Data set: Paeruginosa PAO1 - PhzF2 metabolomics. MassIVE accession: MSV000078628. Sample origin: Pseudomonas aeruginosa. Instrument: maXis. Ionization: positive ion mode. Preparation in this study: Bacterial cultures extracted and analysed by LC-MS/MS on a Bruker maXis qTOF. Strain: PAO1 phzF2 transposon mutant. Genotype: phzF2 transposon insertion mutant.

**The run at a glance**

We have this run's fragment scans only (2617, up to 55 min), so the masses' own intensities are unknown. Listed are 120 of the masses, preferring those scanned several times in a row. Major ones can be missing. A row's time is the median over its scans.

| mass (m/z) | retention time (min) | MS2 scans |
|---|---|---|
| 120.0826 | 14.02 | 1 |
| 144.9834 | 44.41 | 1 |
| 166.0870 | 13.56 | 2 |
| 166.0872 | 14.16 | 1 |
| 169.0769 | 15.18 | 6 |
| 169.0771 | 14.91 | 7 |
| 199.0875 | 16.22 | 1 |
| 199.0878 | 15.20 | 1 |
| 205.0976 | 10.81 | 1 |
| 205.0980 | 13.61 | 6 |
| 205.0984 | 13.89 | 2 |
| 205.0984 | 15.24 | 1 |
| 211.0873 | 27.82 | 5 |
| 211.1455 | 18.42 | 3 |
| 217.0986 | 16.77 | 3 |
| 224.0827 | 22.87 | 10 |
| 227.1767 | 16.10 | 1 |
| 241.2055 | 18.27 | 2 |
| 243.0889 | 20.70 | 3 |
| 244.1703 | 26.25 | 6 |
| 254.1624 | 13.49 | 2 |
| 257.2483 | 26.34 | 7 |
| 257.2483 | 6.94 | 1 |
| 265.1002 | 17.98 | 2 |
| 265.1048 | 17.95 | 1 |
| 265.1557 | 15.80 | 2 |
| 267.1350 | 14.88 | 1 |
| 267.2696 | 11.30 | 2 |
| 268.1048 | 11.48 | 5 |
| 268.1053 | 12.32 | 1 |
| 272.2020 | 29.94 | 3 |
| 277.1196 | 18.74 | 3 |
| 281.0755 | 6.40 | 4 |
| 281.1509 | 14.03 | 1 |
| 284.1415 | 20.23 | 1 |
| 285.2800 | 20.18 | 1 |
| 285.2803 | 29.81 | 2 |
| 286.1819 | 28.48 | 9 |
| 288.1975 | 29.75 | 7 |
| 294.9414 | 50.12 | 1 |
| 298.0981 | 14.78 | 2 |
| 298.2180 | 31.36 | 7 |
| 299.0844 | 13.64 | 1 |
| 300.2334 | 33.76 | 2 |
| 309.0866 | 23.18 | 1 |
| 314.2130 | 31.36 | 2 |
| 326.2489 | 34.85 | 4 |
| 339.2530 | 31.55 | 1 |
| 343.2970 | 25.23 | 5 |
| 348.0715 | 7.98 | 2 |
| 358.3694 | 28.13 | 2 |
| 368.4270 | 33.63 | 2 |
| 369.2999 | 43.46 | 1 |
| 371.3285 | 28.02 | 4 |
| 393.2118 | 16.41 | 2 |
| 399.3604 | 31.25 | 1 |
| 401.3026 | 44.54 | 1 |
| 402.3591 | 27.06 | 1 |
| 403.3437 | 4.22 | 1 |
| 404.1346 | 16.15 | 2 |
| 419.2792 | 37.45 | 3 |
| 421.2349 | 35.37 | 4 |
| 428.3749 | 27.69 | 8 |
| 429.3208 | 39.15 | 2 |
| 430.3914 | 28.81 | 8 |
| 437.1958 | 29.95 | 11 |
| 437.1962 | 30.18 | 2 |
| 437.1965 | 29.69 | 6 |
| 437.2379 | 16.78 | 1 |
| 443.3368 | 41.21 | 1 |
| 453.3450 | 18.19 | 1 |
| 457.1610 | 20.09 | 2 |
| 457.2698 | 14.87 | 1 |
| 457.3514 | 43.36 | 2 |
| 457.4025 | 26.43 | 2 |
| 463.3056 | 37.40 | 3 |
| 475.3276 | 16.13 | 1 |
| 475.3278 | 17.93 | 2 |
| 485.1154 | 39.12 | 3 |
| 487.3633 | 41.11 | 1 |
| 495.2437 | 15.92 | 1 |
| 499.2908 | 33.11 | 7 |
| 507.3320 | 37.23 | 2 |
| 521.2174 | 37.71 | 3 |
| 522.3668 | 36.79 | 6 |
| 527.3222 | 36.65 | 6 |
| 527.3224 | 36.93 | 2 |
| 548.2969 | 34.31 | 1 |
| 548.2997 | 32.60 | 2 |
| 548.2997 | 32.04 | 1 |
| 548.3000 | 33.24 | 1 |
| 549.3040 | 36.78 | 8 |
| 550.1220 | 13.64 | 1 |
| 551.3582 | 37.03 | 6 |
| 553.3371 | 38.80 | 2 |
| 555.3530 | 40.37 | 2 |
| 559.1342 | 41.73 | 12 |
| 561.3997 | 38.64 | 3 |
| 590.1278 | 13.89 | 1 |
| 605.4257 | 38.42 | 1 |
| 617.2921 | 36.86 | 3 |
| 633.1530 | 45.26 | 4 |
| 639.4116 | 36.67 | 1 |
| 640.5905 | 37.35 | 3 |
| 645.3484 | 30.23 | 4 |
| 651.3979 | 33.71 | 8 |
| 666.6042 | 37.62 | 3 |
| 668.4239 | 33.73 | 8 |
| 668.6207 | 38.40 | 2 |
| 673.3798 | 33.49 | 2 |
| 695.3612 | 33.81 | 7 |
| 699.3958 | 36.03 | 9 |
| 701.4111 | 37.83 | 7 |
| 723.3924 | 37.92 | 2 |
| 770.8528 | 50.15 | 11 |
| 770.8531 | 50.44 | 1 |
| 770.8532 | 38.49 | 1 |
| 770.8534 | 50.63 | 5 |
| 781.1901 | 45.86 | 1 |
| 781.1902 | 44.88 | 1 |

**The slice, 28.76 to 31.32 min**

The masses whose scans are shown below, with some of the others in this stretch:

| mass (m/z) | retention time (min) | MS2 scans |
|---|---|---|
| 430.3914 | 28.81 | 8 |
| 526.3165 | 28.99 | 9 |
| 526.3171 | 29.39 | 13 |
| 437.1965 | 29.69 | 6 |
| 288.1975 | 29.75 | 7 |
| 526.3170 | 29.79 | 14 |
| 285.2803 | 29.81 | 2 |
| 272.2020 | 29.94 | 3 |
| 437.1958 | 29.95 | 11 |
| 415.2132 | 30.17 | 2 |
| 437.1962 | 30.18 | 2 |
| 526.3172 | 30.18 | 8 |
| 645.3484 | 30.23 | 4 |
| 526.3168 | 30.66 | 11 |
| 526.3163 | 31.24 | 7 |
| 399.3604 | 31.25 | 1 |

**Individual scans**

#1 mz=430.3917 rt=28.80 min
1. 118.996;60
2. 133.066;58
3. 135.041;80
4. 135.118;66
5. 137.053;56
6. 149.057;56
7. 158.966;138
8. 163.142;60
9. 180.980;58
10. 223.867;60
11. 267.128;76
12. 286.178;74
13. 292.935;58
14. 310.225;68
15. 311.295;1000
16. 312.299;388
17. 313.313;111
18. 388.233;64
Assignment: Tentative composition C25H52NO4+.
Annotated peaks:
- 313.313 C20H41O2+
- 311.295 C20H39O2+
- 135.118 C10H15+
- 133.066 C9H9O+

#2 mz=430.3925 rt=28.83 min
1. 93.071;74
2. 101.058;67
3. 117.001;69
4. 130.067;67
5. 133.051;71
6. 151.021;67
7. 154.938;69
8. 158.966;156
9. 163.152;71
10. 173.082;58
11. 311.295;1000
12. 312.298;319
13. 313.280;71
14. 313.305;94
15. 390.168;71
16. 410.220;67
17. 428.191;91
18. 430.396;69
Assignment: [M]+ of C25H52NO4; a weak lead is bis(2-hydroxyethyl)-methyl-(2-octadecanoyloxyethyl)azanium, CCCCCCCCCCCCCCCCCC(=O)OCC[N+](C)(CCO)CCO or something close to it. A better scan would help confirm this.
Annotated peaks:
- 311.295 C20H39O2+
- 173.082 C8H13O4+
- 133.051 C5H9O4+
- 101.058 C5H9O2+
- 93.071 C7H9+

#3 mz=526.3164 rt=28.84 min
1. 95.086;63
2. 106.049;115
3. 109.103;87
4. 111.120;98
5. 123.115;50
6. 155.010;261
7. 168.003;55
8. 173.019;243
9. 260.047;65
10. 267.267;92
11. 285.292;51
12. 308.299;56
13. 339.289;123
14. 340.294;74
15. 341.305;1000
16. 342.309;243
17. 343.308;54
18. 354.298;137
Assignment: Probably LPS 18:0, C24H48NO9P, as [M+H]+.
Annotated peaks:
- 354.298 C21H40NO3+
- 341.305 C21H41O3+
- 339.289 C21H39O3+
- 267.267 C18H35O+
- 155.010 C3H8O5P+
- 106.049 C3H8NO3+
- 95.086 C7H11+

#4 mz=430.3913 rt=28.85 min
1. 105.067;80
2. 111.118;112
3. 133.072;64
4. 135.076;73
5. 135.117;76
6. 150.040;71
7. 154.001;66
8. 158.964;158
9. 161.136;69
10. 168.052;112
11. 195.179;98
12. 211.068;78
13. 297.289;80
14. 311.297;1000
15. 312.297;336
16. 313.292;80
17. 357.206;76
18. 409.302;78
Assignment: Tentative composition C25H52NO4+.
Annotated peaks:
- 313.292 C23H37+
- 311.297 C20H39O2+
- 135.117 C10H15+
- 111.118 C8H15+

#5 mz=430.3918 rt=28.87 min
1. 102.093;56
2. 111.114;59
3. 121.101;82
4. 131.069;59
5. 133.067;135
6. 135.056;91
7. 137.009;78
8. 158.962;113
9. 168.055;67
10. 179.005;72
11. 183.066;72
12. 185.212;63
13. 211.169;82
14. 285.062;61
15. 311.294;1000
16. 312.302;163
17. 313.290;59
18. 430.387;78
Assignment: [M]+ of C25H52NO4; a weak lead is bis(2-hydroxyethyl)-methyl-(2-octadecanoyloxyethyl)azanium, CCCCCCCCCCCCCCCCCC(=O)OCC[N+](C)(CCO)CCO or something close to it. A better scan would help confirm this.
Annotated peaks:
- 430.387 precursor
- 313.290 C23H37+
- 311.294 C20H39O2+
- 211.169 C13H23O2+
- 131.069 C6H11O3+
- 121.101 C9H13+

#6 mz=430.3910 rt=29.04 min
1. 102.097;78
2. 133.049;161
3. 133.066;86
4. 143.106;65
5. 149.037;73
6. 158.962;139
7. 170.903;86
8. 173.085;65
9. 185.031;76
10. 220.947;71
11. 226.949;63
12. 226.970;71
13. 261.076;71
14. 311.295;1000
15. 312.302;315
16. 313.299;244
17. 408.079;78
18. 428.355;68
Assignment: Ranked ion formulas (unconfirmed): C25H52NO4+ 0.61. Assuming C25H52NO4+: assigned product ions: 311.295 C20H39O2+, 143.106 C8H15O2+, 133.066 C9H9O+, 133.049 C5H9O4+.

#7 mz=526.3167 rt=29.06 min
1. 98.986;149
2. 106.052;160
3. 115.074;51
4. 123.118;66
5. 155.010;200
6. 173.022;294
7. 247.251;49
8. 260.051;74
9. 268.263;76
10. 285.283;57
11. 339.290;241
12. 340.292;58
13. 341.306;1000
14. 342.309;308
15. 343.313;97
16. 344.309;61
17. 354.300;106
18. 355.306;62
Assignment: A weak lead: LPS 18:0, C24H48NO9P, [M+H]+.
Annotated peaks:
- 354.300 C21H40NO3+
- 341.306 C21H41O3+
- 339.290 C21H39O3+
- 268.263 C17H34NO+
- 155.010 C3H8O5P+
- 123.118 C9H15+
- 115.074 C6H11O2+

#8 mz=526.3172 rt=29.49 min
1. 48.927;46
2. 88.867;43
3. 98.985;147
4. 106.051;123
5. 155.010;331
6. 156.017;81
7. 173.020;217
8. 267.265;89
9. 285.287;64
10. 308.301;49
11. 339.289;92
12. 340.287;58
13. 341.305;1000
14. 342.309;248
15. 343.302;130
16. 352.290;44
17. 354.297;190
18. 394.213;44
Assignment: Probably LPS 18:0, C24H48NO9P, as [M+H]+.
Annotated peaks:
- 394.213 C21H33NO4P+
- 354.297 C21H40NO3+
- 341.305 C21H41O3+
- 340.287 C20H38NO3+
- 339.289 C21H39O3+
- 173.020 C3H10O6P+
- 155.010 C3H8O5P+
- 106.051 C3H8NO3+
- 98.985 H4O4P+

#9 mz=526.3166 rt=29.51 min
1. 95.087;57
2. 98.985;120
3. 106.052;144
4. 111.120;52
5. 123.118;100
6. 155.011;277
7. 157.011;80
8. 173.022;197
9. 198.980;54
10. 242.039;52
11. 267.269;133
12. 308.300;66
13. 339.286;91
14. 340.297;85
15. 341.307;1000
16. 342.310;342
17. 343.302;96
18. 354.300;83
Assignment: Probably LPS 18:0, C24H48NO9P, as [M+H]+.
Annotated peaks:
- 354.300 C21H40NO3+
- 341.307 C21H41O3+
- 339.286 C21H39O3+
- 267.269 C18H35O+
- 198.980 C7H4O5P+
- 123.118 C9H15+
- 106.052 C3H8NO3+
- 98.985 H4O4P+
- 95.087 C7H11+

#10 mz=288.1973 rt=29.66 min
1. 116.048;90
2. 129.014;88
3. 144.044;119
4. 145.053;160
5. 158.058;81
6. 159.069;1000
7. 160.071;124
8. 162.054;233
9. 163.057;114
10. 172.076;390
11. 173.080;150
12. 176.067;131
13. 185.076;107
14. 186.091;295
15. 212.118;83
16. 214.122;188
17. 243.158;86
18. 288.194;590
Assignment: The ion is C18H26NO2+.
Annotated peaks:
- 288.194 precursor
- 214.122 C14H16NO+
- 186.091 C12H12NO+
- 172.076 C11H10NO+
- 162.054 C9H8NO2+
- 144.044 C9H6NO+
- 116.048 C8H6N+

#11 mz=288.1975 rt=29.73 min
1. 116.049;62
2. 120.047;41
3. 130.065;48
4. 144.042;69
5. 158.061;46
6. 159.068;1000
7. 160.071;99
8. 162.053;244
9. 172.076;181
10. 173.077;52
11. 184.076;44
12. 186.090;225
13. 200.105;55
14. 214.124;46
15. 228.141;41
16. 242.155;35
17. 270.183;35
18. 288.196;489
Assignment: The ion is C18H26NO2+. Likely class: Quinolines and derivatives.
Annotated peaks:
- 288.196 precursor
- 214.124 C14H16NO+
- 200.105 C13H14NO+
- 186.090 C12H12NO+
- 172.076 C11H10NO+
- 158.061 C10H8NO+
- 130.065 C9H8N+
- 116.049 C8H6N+

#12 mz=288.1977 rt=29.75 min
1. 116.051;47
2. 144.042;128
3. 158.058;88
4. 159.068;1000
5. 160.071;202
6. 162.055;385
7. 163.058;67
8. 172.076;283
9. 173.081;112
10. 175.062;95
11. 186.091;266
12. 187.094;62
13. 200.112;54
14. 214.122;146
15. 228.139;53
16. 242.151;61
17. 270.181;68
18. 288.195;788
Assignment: The ion is C18H26NO2+.
Annotated peaks:
- 288.195 precursor
- 228.139 C15H18NO+
- 214.122 C14H16NO+
- 186.091 C12H12NO+
- 172.076 C11H10NO+
- 162.055 C9H8NO2+
- 116.051 C8H6N+

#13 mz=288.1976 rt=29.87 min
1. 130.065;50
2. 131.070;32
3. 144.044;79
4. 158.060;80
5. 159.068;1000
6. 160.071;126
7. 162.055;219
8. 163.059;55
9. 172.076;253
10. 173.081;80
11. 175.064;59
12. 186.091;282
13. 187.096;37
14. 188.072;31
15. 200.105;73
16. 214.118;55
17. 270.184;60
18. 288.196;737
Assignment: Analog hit: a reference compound | CCCCCCCCCc1c(C)c(O)c2ccccc2[n+]1[O-] | [M+H]+ | delta -14.0157 | -CH2. 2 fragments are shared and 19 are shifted. Ion C18H26NO2+, neutral C18H25NO2. The link is tentative.
Annotated peaks:
- 288.196 precursor
- 270.184 C18H24NO+
- 188.072 C11H10NO2+
- 186.091 C12H12NO+
- 172.076 C11H10NO+
- 162.055 C9H8NO2+
- 158.060 C10H8NO+
- 144.044 C9H6NO+
- 130.065 C9H8N+

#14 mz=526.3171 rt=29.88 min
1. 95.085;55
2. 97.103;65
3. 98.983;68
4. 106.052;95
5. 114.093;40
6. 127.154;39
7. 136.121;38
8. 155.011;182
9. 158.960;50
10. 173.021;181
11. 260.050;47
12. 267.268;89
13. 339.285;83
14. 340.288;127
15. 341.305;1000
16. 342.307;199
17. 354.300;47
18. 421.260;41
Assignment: Probably LPS 18:0, C24H48NO9P, as [M+H]+.
Annotated peaks:
- 421.260 C24H37O6+
- 354.300 C21H40NO3+
- 341.305 C21H41O3+
- 340.288 C20H38NO3+
- 267.268 C18H35O+
- 173.021 C3H10O6P+
- 155.011 C3H8O5P+
- 114.093 C6H12NO+
- 95.085 C7H11+

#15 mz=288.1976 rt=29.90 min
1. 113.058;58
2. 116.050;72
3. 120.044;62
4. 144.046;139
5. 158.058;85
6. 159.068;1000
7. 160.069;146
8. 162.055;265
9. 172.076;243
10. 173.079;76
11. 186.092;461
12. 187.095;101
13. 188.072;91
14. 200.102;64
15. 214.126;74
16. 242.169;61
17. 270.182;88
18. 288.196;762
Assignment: The ion is C18H26NO2+.
Annotated peaks:
- 288.196 precursor
- 188.072 C11H10NO2+
- 186.092 C12H12NO+
- 172.076 C11H10NO+
- 162.055 C9H8NO2+
- 144.046 C9H6NO+
- 120.044 C7H6NO+
- 116.050 C8H6N+
- 113.058 C6H9O2+

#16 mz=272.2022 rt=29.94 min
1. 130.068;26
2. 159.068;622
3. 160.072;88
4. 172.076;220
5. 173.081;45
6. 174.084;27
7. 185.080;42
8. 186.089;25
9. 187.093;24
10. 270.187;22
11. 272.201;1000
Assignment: Ion C18H26NO+, likely [M+H]+ of C18H25NO; structure open. A better scan would help confirm this.
Annotated peaks:
- 272.201 precursor
- 172.076 C11H10NO+
Candidates for C18H25NO [M+H]+, with the chance of each:
- 2-Nonylquinolin-4(1h)-One, CCCCCCCCCc1cc(=O)c2ccccc2[nH]1 (38%)
- other (62%)

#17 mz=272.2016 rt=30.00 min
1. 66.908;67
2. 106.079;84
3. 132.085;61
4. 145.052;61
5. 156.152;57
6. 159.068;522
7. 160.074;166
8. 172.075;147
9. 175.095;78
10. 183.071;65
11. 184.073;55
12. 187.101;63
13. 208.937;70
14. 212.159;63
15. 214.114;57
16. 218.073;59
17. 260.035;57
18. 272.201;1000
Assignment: Ion C18H26NO+, likely [M+H]+ of C18H25NO; structure open.
Annotated peaks:
- 272.201 precursor
- 172.075 C11H10NO+
Candidates for C18H25NO [M+H]+, with the chance of each:
- 2-Nonylquinolin-4(1h)-One, CCCCCCCCCc1cc(=O)c2ccccc2[nH]1 (43%)
- other (57%)

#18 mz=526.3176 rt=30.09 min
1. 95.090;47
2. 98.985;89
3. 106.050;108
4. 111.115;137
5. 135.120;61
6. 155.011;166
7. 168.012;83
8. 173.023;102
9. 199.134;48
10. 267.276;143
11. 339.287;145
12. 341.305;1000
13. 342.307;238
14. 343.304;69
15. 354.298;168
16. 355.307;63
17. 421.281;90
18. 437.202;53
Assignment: A weak lead: LPS 18:0, C24H48NO9P, [M+H]+.
Annotated peaks:
- 354.298 C21H40NO3+
- 341.305 C21H41O3+
- 339.287 C21H39O3+
- 199.134 C11H19O3+
- 155.011 C3H8O5P+
- 106.050 C3H8NO3+
- 98.985 H4O4P+

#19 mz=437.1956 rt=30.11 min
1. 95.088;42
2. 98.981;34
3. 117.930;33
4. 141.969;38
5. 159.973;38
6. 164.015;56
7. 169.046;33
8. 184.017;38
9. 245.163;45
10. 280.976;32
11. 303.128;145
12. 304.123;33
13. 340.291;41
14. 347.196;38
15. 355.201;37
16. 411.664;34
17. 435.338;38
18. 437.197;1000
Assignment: Tentative composition C24H30NaO6+. This ion alone may not settle the call.

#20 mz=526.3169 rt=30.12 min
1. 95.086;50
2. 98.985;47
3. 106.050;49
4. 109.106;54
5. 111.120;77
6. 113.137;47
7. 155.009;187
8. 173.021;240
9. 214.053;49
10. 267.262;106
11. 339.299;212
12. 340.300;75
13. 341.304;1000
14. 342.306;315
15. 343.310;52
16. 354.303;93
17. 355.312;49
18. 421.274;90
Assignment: The ion is C24H49NO9P+.
Annotated peaks:
- 421.274 C21H42O6P+
- 354.303 C21H40NO3+
- 341.304 C21H41O3+
- 173.021 C3H10O6P+
- 106.050 C3H8NO3+
- 98.985 H4O4P+
- 95.086 C7H11+

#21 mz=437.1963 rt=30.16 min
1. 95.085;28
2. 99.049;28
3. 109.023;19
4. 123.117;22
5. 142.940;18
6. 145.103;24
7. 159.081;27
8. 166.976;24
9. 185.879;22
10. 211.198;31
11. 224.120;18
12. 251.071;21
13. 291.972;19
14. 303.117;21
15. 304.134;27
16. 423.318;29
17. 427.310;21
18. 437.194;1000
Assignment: Tentative composition C24H30NaO6+. This ion alone may not settle the call.

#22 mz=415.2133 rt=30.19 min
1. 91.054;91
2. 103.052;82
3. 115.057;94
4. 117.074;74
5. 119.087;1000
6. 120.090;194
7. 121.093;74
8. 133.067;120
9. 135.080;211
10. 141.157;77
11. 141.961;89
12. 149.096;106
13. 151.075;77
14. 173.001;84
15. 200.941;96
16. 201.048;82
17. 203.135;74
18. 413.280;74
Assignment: Ion C24H31O6+, likely [M+H]+ of C24H30O6; structure open.
Annotated peaks:
- 151.075 C9H11O2+
- 149.096 C10H13O+
- 135.080 C9H11O+
- 119.087 C9H11+
- 91.054 C7H7+

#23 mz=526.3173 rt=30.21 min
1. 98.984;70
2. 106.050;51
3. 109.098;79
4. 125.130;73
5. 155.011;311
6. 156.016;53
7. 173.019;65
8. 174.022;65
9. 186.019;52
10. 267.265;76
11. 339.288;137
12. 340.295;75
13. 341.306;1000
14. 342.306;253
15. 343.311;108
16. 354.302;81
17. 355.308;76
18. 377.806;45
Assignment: The ion is C24H49NO9P+.
Annotated peaks:
- 354.302 C21H40NO3+
- 341.306 C21H41O3+
- 339.288 C21H39O3+
- 106.050 C3H8NO3+
- 98.984 H4O4P+

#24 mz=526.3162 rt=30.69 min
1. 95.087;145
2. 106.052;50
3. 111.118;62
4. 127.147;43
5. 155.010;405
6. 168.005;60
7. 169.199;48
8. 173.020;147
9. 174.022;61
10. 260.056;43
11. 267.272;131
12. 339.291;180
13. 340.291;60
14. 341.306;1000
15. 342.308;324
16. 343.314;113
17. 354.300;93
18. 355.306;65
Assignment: The ion is C24H49NO9P+.
Annotated peaks:
- 354.300 C21H40NO3+
- 341.306 C21H41O3+
- 339.291 C21H39O3+
- 173.020 C3H10O6P+
- 168.005 C3H7NO5P+
- 155.010 C3H8O5P+
- 127.147 C9H19+
- 111.118 C8H15+
- 95.087 C7H11+

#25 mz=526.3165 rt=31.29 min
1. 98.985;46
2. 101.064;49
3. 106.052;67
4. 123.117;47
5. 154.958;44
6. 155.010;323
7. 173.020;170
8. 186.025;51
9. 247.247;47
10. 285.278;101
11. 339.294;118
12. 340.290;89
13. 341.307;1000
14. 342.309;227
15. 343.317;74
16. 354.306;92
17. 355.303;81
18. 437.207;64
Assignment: The ion is C24H49NO9P+.
Annotated peaks:
- 341.307 C21H41O3+
- 285.278 C18H37O2+
- 173.020 C3H10O6P+
- 155.010 C3H8O5P+
- 123.117 C9H15+
- 98.985 H4O4P+

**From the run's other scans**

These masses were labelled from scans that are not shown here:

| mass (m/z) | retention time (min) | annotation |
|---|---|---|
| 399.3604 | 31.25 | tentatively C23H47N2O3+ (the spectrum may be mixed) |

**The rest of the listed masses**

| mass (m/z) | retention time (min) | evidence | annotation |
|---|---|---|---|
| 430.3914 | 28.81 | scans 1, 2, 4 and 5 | tentatively bis(2-hydroxyethyl)-methyl-(2-octadecanoyloxyethyl)azanium or an isomer, C25H52NO4 [M]+, usually a lab contaminant |
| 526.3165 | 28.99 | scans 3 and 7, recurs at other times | likely LPS 18:0, C24H48NO9P [M+H]+ (perhaps background, or a peak's tail) |
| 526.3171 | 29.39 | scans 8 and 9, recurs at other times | likely LPS 18:0, C24H48NO9P [M+H]+ (perhaps background, or a peak's tail) |
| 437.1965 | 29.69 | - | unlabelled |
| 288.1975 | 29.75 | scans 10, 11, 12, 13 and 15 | probably C18H25NO2 [M+H]+ |
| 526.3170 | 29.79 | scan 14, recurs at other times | likely LPS 18:0, C24H48NO9P [M+H]+ (perhaps background, or a peak's tail) |
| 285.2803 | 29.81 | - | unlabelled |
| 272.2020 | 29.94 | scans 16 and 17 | probably C18H25NO [M+H]+ |
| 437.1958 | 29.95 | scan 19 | tentatively C24H30NaO6+ |
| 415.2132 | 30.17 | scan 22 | probably C24H30O6 [M+H]+ |
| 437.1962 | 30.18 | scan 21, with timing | probably [M+Na]+ of the molecule that gives 415.2132 (C24H30O6) |
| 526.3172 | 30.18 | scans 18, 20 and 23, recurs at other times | tentatively LPS 18:0, C24H48NO9P [M+H]+ (perhaps background, or a peak's tail) |
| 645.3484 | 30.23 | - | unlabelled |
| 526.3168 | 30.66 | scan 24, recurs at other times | C24H49NO9P+ (perhaps background, or a peak's tail) |
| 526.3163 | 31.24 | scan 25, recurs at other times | C24H49NO9P+ (perhaps background, or a peak's tail) |

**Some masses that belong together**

- At 30.17 min, 2 masses probably come from one molecule, C24H30O6: 415.2132 [M+H]+ and 437.1962 [M+Na]+.